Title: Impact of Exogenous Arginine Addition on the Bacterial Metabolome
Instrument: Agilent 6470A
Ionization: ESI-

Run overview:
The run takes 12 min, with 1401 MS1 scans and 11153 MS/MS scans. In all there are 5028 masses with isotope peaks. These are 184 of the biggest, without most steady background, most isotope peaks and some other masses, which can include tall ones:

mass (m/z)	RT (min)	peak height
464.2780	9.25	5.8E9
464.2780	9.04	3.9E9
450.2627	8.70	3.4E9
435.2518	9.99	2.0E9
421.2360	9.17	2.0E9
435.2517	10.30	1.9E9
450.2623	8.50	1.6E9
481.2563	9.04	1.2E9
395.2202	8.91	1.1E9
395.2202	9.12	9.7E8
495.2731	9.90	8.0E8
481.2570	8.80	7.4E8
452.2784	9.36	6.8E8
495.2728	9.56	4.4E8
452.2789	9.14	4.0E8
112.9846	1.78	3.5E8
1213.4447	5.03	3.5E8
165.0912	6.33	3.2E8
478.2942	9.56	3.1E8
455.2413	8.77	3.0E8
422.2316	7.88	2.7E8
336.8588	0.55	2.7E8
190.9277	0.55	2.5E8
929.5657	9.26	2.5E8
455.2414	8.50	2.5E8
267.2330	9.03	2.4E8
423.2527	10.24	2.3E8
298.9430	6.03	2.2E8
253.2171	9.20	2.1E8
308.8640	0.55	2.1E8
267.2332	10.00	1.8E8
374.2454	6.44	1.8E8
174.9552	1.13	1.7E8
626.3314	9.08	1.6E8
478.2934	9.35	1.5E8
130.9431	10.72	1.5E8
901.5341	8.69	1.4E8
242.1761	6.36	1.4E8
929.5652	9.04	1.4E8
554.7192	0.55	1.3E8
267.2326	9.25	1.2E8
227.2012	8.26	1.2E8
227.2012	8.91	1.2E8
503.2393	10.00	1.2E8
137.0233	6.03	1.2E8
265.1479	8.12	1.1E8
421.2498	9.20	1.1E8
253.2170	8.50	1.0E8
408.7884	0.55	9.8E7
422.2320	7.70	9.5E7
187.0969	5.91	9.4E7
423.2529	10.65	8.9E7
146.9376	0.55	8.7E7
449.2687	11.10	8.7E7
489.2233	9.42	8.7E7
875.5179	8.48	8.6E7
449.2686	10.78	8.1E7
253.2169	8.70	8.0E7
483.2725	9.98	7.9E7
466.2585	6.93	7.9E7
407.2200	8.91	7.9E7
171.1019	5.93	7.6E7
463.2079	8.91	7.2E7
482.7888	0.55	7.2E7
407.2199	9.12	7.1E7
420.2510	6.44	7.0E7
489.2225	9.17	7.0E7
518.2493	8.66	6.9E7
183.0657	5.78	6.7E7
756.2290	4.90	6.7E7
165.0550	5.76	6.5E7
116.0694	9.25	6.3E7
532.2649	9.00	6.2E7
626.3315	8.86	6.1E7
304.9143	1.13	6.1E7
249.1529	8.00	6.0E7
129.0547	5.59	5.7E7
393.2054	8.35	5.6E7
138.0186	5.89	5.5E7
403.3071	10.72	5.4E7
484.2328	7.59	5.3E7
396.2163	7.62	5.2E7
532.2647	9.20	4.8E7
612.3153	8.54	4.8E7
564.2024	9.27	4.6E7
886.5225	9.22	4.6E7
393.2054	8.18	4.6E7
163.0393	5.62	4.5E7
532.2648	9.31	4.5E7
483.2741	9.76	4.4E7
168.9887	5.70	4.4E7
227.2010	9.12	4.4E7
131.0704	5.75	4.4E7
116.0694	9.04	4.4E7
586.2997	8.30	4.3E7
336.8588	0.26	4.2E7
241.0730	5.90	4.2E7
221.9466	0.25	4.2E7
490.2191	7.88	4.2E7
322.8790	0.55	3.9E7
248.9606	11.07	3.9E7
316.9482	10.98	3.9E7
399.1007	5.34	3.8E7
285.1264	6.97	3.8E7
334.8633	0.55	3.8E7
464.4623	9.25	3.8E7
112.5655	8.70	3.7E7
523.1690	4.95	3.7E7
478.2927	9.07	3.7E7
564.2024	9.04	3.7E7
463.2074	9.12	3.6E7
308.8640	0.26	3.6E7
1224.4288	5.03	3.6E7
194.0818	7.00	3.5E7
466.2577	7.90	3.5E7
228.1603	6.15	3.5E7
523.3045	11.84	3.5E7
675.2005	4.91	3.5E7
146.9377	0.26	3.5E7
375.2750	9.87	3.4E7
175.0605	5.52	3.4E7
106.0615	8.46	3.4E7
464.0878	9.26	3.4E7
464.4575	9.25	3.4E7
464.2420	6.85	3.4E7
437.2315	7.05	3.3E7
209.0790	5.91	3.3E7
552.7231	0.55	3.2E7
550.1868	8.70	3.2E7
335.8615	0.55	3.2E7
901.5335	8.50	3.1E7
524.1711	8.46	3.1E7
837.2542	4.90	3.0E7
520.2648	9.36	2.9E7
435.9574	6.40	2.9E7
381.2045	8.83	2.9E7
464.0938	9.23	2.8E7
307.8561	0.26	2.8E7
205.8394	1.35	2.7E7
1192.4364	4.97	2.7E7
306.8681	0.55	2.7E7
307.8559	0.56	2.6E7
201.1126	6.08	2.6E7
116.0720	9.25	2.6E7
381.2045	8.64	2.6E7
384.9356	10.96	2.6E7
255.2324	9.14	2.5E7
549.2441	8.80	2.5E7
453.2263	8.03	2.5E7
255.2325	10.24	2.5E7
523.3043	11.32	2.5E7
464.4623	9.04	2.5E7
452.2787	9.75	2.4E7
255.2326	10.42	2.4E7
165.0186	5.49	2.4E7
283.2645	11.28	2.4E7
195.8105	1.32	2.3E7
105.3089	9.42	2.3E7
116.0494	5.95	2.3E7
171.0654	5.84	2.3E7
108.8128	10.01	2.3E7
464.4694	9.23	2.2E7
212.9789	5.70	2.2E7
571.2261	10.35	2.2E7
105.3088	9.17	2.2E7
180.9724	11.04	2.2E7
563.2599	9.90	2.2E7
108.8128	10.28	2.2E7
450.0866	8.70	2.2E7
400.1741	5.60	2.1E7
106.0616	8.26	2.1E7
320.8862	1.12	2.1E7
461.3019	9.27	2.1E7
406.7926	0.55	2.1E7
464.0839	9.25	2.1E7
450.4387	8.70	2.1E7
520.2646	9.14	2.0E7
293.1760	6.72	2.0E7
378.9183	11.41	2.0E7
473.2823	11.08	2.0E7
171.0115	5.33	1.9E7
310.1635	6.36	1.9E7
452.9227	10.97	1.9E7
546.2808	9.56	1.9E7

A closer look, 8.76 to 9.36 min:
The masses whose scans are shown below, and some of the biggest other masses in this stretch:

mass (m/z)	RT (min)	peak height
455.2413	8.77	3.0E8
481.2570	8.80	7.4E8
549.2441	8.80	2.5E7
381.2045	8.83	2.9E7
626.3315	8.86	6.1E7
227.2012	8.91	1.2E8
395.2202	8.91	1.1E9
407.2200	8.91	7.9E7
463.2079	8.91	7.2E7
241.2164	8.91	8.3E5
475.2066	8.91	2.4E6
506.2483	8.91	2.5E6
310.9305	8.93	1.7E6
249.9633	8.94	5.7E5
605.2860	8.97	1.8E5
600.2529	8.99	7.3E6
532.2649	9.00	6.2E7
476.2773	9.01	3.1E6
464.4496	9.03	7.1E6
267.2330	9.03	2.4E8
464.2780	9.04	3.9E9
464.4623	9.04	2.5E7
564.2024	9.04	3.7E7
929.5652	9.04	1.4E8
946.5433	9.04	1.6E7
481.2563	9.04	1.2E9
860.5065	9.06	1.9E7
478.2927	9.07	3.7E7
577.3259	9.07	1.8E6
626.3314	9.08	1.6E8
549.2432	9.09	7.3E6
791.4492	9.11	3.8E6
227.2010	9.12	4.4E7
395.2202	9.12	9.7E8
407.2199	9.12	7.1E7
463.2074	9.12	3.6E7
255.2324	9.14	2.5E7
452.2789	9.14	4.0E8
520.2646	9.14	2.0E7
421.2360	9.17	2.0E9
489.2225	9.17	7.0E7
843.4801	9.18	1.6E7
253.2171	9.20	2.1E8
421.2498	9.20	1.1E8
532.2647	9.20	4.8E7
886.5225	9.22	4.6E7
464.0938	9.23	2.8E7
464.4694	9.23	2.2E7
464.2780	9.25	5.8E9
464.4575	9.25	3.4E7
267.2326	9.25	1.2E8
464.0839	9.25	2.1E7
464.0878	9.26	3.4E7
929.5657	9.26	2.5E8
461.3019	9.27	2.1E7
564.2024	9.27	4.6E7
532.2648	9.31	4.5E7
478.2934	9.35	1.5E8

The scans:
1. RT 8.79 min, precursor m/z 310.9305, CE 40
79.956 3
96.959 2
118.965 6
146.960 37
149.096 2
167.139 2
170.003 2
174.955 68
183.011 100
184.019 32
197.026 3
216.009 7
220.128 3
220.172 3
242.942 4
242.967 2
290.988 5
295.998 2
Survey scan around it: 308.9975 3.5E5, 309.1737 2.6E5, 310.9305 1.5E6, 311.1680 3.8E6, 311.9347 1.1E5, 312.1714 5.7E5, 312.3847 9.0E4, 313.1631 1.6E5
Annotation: Reads as inorganic or metal-containing ion. A better scan would help confirm this. Estimated probability 0.78. The spectrum may be mixed.

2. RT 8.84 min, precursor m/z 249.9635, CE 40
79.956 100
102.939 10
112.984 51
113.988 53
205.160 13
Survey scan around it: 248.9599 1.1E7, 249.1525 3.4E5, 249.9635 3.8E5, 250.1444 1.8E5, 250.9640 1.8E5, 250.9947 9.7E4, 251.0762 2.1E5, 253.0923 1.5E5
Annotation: Reads as inorganic or metal-containing ion. A better scan would help confirm this. Estimated probability 0.78.

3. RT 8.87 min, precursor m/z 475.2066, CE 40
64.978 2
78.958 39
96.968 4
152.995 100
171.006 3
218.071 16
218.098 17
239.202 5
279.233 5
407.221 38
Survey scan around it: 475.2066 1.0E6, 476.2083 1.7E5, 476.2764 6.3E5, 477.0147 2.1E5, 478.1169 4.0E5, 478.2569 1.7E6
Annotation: Tentatively the lipid LPA 16:1 (C19H37O7P, [M-H+HCOONa]-). Another ion of the same compound would help confirm this. Estimated probability 0.53.
Fragment ions:
78.958 O3P-
239.202 C15H27O2-
279.233 C18H31O2-

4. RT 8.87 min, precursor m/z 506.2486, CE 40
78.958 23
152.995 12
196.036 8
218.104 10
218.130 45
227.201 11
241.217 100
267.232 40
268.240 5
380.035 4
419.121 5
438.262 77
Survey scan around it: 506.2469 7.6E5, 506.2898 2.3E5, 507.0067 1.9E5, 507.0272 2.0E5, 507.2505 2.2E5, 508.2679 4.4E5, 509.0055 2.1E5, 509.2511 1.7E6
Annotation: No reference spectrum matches. Tentative formulas, best first: C23H41NO9P-, score 0.42; C23H42NO7P2-, score 0.08.

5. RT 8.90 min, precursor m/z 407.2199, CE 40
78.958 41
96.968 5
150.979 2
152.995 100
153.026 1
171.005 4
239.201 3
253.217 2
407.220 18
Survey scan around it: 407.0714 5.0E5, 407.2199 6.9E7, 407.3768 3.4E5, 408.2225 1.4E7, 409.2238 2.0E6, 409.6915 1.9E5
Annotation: Appears at about the same time as scan 3, and the two masses fit one molecule, C19H37O7P, as [M-H+HCOONa]- there and [M-H]- here. Tentatively the lipid LPA 16:1 (C19H37O7P, [M-H]-). Estimated probability 0.63.
Fragment ions:
78.958 O3P-
96.968 H2O4P-
152.995 C3H6O5P-
171.005 C3H8O6P-
407.220 precursor

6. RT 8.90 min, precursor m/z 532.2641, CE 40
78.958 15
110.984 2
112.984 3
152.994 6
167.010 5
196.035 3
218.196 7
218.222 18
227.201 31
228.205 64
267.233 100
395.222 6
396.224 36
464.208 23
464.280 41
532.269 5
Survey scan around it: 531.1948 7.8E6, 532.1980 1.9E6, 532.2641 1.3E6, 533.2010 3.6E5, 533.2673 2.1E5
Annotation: Composition C25H43NO9P-; not identified further. Another ion of the same compound would help confirm this. Estimated probability 0.90.
Fragment ions:
78.958 O3P-
152.994 C3H6O5P-
167.010 C4H8O5P-
227.201 C14H27O2-
267.233 C17H31O2-
464.208 C20H35NO9P- (C5H8 lost)
532.269 precursor

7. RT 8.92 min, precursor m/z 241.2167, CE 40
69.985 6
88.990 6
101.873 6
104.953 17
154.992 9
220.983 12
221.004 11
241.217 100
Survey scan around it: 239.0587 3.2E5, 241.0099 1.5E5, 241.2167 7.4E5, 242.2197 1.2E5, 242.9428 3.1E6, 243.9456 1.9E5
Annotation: Best ion formula, uncertain: C15H29O2-.

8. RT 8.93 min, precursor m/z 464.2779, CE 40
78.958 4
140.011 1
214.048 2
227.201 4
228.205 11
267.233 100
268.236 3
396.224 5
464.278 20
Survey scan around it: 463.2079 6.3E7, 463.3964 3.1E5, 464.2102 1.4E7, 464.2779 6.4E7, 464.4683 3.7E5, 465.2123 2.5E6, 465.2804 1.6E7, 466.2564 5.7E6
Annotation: [M-H]- of LPE 17:1, C22H44NO7P (rule-based lipid annotation).
Fragment ions:
227.201 C14H27O2-
267.233 C17H31O2-
464.278 precursor

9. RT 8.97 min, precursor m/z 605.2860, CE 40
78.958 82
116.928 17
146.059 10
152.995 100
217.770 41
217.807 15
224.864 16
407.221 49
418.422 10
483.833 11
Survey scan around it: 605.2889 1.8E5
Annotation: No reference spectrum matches. Tentative formulas, best first: C32H46O9P-, score 0.16.

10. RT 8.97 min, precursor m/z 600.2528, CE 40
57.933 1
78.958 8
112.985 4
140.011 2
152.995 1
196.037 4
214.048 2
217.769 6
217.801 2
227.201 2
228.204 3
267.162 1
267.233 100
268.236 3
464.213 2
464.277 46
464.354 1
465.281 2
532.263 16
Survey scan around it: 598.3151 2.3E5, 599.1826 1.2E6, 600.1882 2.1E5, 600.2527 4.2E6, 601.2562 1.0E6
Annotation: Likely formula C26H46NO11P ([M+Na-2H]-, ion C26H44NNaO11P-). Another ion of the same compound would help confirm this. Estimated probability 0.88.
Fragment ions:
78.958 O3P-
112.985 C2H2NaO4-
267.233 C17H31O2-

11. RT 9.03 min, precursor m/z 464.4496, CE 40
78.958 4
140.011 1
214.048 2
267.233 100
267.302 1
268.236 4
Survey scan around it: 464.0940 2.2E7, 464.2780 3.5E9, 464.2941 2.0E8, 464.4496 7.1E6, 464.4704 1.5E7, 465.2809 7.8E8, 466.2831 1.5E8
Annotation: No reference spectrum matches. Tentative formulas, best first: C30H58NO2-, score 0.33. The spectrum may be mixed.

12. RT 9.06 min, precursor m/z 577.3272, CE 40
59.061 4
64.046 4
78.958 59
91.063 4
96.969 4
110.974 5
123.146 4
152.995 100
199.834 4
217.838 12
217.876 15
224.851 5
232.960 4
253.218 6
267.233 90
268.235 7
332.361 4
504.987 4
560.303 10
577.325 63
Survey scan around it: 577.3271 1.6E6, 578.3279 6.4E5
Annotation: Best ion formula, uncertain: C27H50N2O9P-. Estimated probability 0.81. Likely class: Glycerophospholipids.
Fragment ions:
78.958 O3P-
96.969 H2O4P-
253.218 C16H29O2-
267.233 C17H31O2-
560.303 C27H47NO9P- (NH3 lost)
577.325 precursor

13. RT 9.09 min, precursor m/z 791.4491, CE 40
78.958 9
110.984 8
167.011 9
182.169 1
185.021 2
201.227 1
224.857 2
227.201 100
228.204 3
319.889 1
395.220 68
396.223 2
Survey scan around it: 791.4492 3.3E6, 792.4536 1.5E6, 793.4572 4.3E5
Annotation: Best ion formula, uncertain: C36H73O14P2-. Another ion of the same compound would help confirm this. Estimated probability 0.85.
Fragment ions:
78.958 O3P-
110.984 CH4O4P-
167.011 C4H8O5P-
227.201 C14H27O2-

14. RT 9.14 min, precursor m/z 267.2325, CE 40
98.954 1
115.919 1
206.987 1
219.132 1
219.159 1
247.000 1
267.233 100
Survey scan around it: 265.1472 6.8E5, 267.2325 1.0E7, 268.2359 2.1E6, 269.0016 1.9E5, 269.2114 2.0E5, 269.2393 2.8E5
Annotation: This mass peaks at the same time as that of scan 8, whose fragments include this mass, so it may be a piece formed before the scan. Going by this scan only: Composition C17H31O2-; not identified further. Possibly formed in the source.

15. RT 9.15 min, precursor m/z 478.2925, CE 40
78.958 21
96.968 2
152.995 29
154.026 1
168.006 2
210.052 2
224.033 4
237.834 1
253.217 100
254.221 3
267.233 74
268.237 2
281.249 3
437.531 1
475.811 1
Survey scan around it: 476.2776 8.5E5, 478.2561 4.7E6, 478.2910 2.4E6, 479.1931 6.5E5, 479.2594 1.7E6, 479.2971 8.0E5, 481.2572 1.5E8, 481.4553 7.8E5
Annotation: Likely the lipid LPE 18:1 (C23H46NO7P, [M-H]-). A better scan would help confirm this. Estimated probability 0.74. The spectrum may be mixed.
Fragment ions:
78.958 O3P-
152.995 C3H6O5P-
253.217 C16H29O2-
267.233 C17H31O2-

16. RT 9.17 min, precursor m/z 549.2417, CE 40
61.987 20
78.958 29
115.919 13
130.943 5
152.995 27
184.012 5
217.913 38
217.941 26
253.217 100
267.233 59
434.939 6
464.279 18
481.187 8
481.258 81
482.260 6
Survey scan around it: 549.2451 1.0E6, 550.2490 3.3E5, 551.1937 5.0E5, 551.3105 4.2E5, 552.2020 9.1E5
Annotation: Best ion formula, uncertain: C23H41F3O9P-. Another ion of the same compound would help confirm this. Estimated probability 0.89.
Fragment ions:
78.958 O3P-
253.217 C16H29O2-
267.233 C17H31O2-

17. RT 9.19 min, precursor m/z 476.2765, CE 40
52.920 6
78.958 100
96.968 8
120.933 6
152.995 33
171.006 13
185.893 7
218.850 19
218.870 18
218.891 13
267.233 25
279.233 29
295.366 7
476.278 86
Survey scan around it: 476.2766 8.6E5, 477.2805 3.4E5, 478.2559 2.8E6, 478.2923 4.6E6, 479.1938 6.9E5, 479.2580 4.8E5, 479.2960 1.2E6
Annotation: Likely GP-NAE 18:2, CCCCCC=CCC=CCCCCCCCC(=O)NCCOP(=O)(O)OCC(O)CO or a close isomer (C23H44NO7P, [M-H]-). Estimated probability 0.72. Likely class: Glycerophospholipids.
Fragment ions:
78.958 O3P-
96.968 H2O4P-
152.995 C3H6O5P-
171.006 C3H8O6P-
267.233 C17H31O2-
279.233 C18H31O2-
476.278 precursor

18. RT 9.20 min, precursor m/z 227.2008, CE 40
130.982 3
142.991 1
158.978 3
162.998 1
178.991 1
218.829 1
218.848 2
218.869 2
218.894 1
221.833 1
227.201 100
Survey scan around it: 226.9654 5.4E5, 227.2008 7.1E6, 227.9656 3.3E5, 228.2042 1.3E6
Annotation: Best ion formula, uncertain: C14H27O2-. A better scan would help confirm this.

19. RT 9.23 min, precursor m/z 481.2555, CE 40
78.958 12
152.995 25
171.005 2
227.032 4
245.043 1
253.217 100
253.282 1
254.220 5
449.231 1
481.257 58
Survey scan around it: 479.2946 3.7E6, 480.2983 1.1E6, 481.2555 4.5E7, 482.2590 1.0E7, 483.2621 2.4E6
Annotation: Lipid: LPG 16:1 (C22H43O9P, [M-H]-).
Fragment ions:
78.958 O3P-
152.995 C3H6O5P-
253.217 C16H29O2-
481.257 precursor

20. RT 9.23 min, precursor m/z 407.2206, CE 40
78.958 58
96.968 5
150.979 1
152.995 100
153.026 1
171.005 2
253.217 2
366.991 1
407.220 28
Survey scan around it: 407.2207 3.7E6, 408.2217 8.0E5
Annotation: Tentatively the lipid LPA 16:1 (C19H37O7P, [M-H]-). Estimated probability 0.63.
Fragment ions:
78.958 O3P-
96.968 H2O4P-
152.995 C3H6O5P-
407.220 precursor

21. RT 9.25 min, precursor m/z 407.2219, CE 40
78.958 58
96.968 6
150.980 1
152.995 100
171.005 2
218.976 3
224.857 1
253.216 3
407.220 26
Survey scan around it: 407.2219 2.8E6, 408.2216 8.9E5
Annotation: Tentatively the lipid LPA 16:1 (C19H37O7P, [M-H]-). Estimated probability 0.63.
Fragment ions:
78.958 O3P-
96.968 H2O4P-
152.995 C3H6O5P-
407.220 precursor

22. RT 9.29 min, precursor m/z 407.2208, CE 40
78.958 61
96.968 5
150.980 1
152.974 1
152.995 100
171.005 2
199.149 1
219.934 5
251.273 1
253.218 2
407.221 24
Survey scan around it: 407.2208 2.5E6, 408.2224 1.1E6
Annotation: Lipid LPA 16:1 (C19H37O7P, [M-H]-); chains and positions are not fixed. Estimated probability 0.96.
Fragment ions:
78.958 O3P-
96.968 H2O4P-
152.995 C3H6O5P-
407.221 precursor

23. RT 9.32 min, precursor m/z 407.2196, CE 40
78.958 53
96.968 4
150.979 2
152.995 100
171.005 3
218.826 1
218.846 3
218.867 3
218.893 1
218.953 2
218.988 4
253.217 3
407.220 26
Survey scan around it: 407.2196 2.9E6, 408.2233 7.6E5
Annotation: Lipid LPA 16:1 (C19H37O7P, [M-H]-); chains and positions are not fixed. Estimated probability 0.95.
Fragment ions:
78.958 O3P-
96.968 H2O4P-
152.995 C3H6O5P-
407.220 precursor

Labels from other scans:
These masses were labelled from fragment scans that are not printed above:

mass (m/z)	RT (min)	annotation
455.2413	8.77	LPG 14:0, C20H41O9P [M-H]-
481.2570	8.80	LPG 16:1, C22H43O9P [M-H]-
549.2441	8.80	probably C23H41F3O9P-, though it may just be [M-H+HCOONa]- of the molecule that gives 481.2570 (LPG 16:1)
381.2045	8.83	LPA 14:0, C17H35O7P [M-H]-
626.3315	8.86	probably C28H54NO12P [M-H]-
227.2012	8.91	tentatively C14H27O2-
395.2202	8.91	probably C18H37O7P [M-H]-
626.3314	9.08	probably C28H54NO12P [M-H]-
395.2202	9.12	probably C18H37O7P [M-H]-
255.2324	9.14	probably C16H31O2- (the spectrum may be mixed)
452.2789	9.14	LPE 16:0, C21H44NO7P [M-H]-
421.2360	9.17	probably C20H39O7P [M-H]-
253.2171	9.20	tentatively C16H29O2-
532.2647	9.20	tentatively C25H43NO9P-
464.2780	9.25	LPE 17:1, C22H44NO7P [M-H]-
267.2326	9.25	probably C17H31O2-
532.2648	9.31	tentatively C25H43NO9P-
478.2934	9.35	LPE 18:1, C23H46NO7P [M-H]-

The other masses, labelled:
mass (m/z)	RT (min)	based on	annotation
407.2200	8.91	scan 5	tentatively LPA 16:1, C19H37O7P [M-H]-
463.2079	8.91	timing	probably [M-H+HCOONa]- of the molecule that gives 395.2202 (C18H37O7P)
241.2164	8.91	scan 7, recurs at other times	tentatively C15H29O2- (perhaps background, or a peak's tail)
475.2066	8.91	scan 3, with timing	probably [M-H+HCOONa]- of the molecule that gives 407.2200 (tentatively LPA 16:1)
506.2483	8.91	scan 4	unknown
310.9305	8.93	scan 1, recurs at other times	probably an inorganic or metal-containing ion (perhaps background, or a peak's tail)
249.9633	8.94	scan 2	probably an inorganic or metal-containing ion
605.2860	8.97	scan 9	unknown
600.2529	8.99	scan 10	probably C26H46NO11P [M+Na-2H]-
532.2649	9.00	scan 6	probably C25H43NO9P-
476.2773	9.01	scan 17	likely GP-NAE 18:2 or an isomer, C23H44NO7P [M-H]-
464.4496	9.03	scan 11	unknown
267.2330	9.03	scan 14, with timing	C17H31O2-, probably an in-source fragment of the molecule that gives 464.2780 (LPE 17:1)
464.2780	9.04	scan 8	LPE 17:1, C22H44NO7P [M-H]-
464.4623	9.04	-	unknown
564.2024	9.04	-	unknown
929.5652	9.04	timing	probably [2M-H]- of the molecule that gives 464.2780 (LPE 17:1)
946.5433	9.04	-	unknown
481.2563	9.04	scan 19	LPG 16:1, C22H43O9P [M-H]-
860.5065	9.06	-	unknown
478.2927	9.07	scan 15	likely LPE 18:1, C23H46NO7P [M-H]- (the spectrum may be mixed)
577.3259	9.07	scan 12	tentatively C27H50N2O9P-
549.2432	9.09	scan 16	tentatively C23H41F3O9P-
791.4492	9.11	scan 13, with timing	probably [2M-H]- of the molecule that gives 395.2202 (C18H37O7P)
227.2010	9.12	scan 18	tentatively C14H27O2-
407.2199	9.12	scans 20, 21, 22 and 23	LPA 16:1, C19H37O7P [M-H]-
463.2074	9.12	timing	probably [M-H+HCOONa]- of the molecule that gives 395.2202 (C18H37O7P)
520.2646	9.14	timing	probably [M-H+HCOONa]- of the molecule that gives 452.2789 (LPE 16:0)
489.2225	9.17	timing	probably [M-H+HCOONa]- of the molecule that gives 421.2360 (C20H39O7P)
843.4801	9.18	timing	probably [2M-H]- of the molecule that gives 421.2360 (C20H39O7P)
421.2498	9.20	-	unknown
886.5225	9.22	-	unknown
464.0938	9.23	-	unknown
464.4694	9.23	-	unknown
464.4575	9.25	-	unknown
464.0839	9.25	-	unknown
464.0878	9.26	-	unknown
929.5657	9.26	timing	probably [2M-H]- of the molecule that gives 464.2780 (LPE 17:1)
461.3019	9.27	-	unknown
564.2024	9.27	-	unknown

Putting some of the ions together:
- At 8.91 min, 2 masses probably come from one molecule, tentatively LPA 16:1 (C19H37O7P): 407.2200 [M-H]- and 475.2066 [M-H+HCOONa]-.
- At 8.91 min, 2 masses probably come from one molecule, C18H37O7P: 395.2202 [M-H]- and 463.2079 [M-H+HCOONa]-.
- At 9.04 min, 3 masses probably come from one molecule, LPE 17:1 (C22H44NO7P): 464.2780 [M-H]-, 929.5652 [2M-H]- and 267.2330 fragment.
- At 9.12 min, 3 masses probably come from one molecule, C18H37O7P: 395.2202 [M-H]-, 463.2074 [M-H+HCOONa]- and 791.4492 [2M-H]-.
- At 9.14 min, 2 masses probably come from one molecule, LPE 16:0 (C21H44NO7P): 452.2789 [M-H]- and 520.2646 [M-H+HCOONa]-.
- At 9.17 min, 3 masses probably come from one molecule, C20H39O7P: 421.2360 [M-H]-, 489.2225 [M-H+HCOONa]- and 843.4801 [2M-H]-.
- At 9.25 min, 2 masses probably come from one molecule, LPE 17:1 (C22H44NO7P): 464.2780 [M-H]- and 929.5657 [2M-H]-.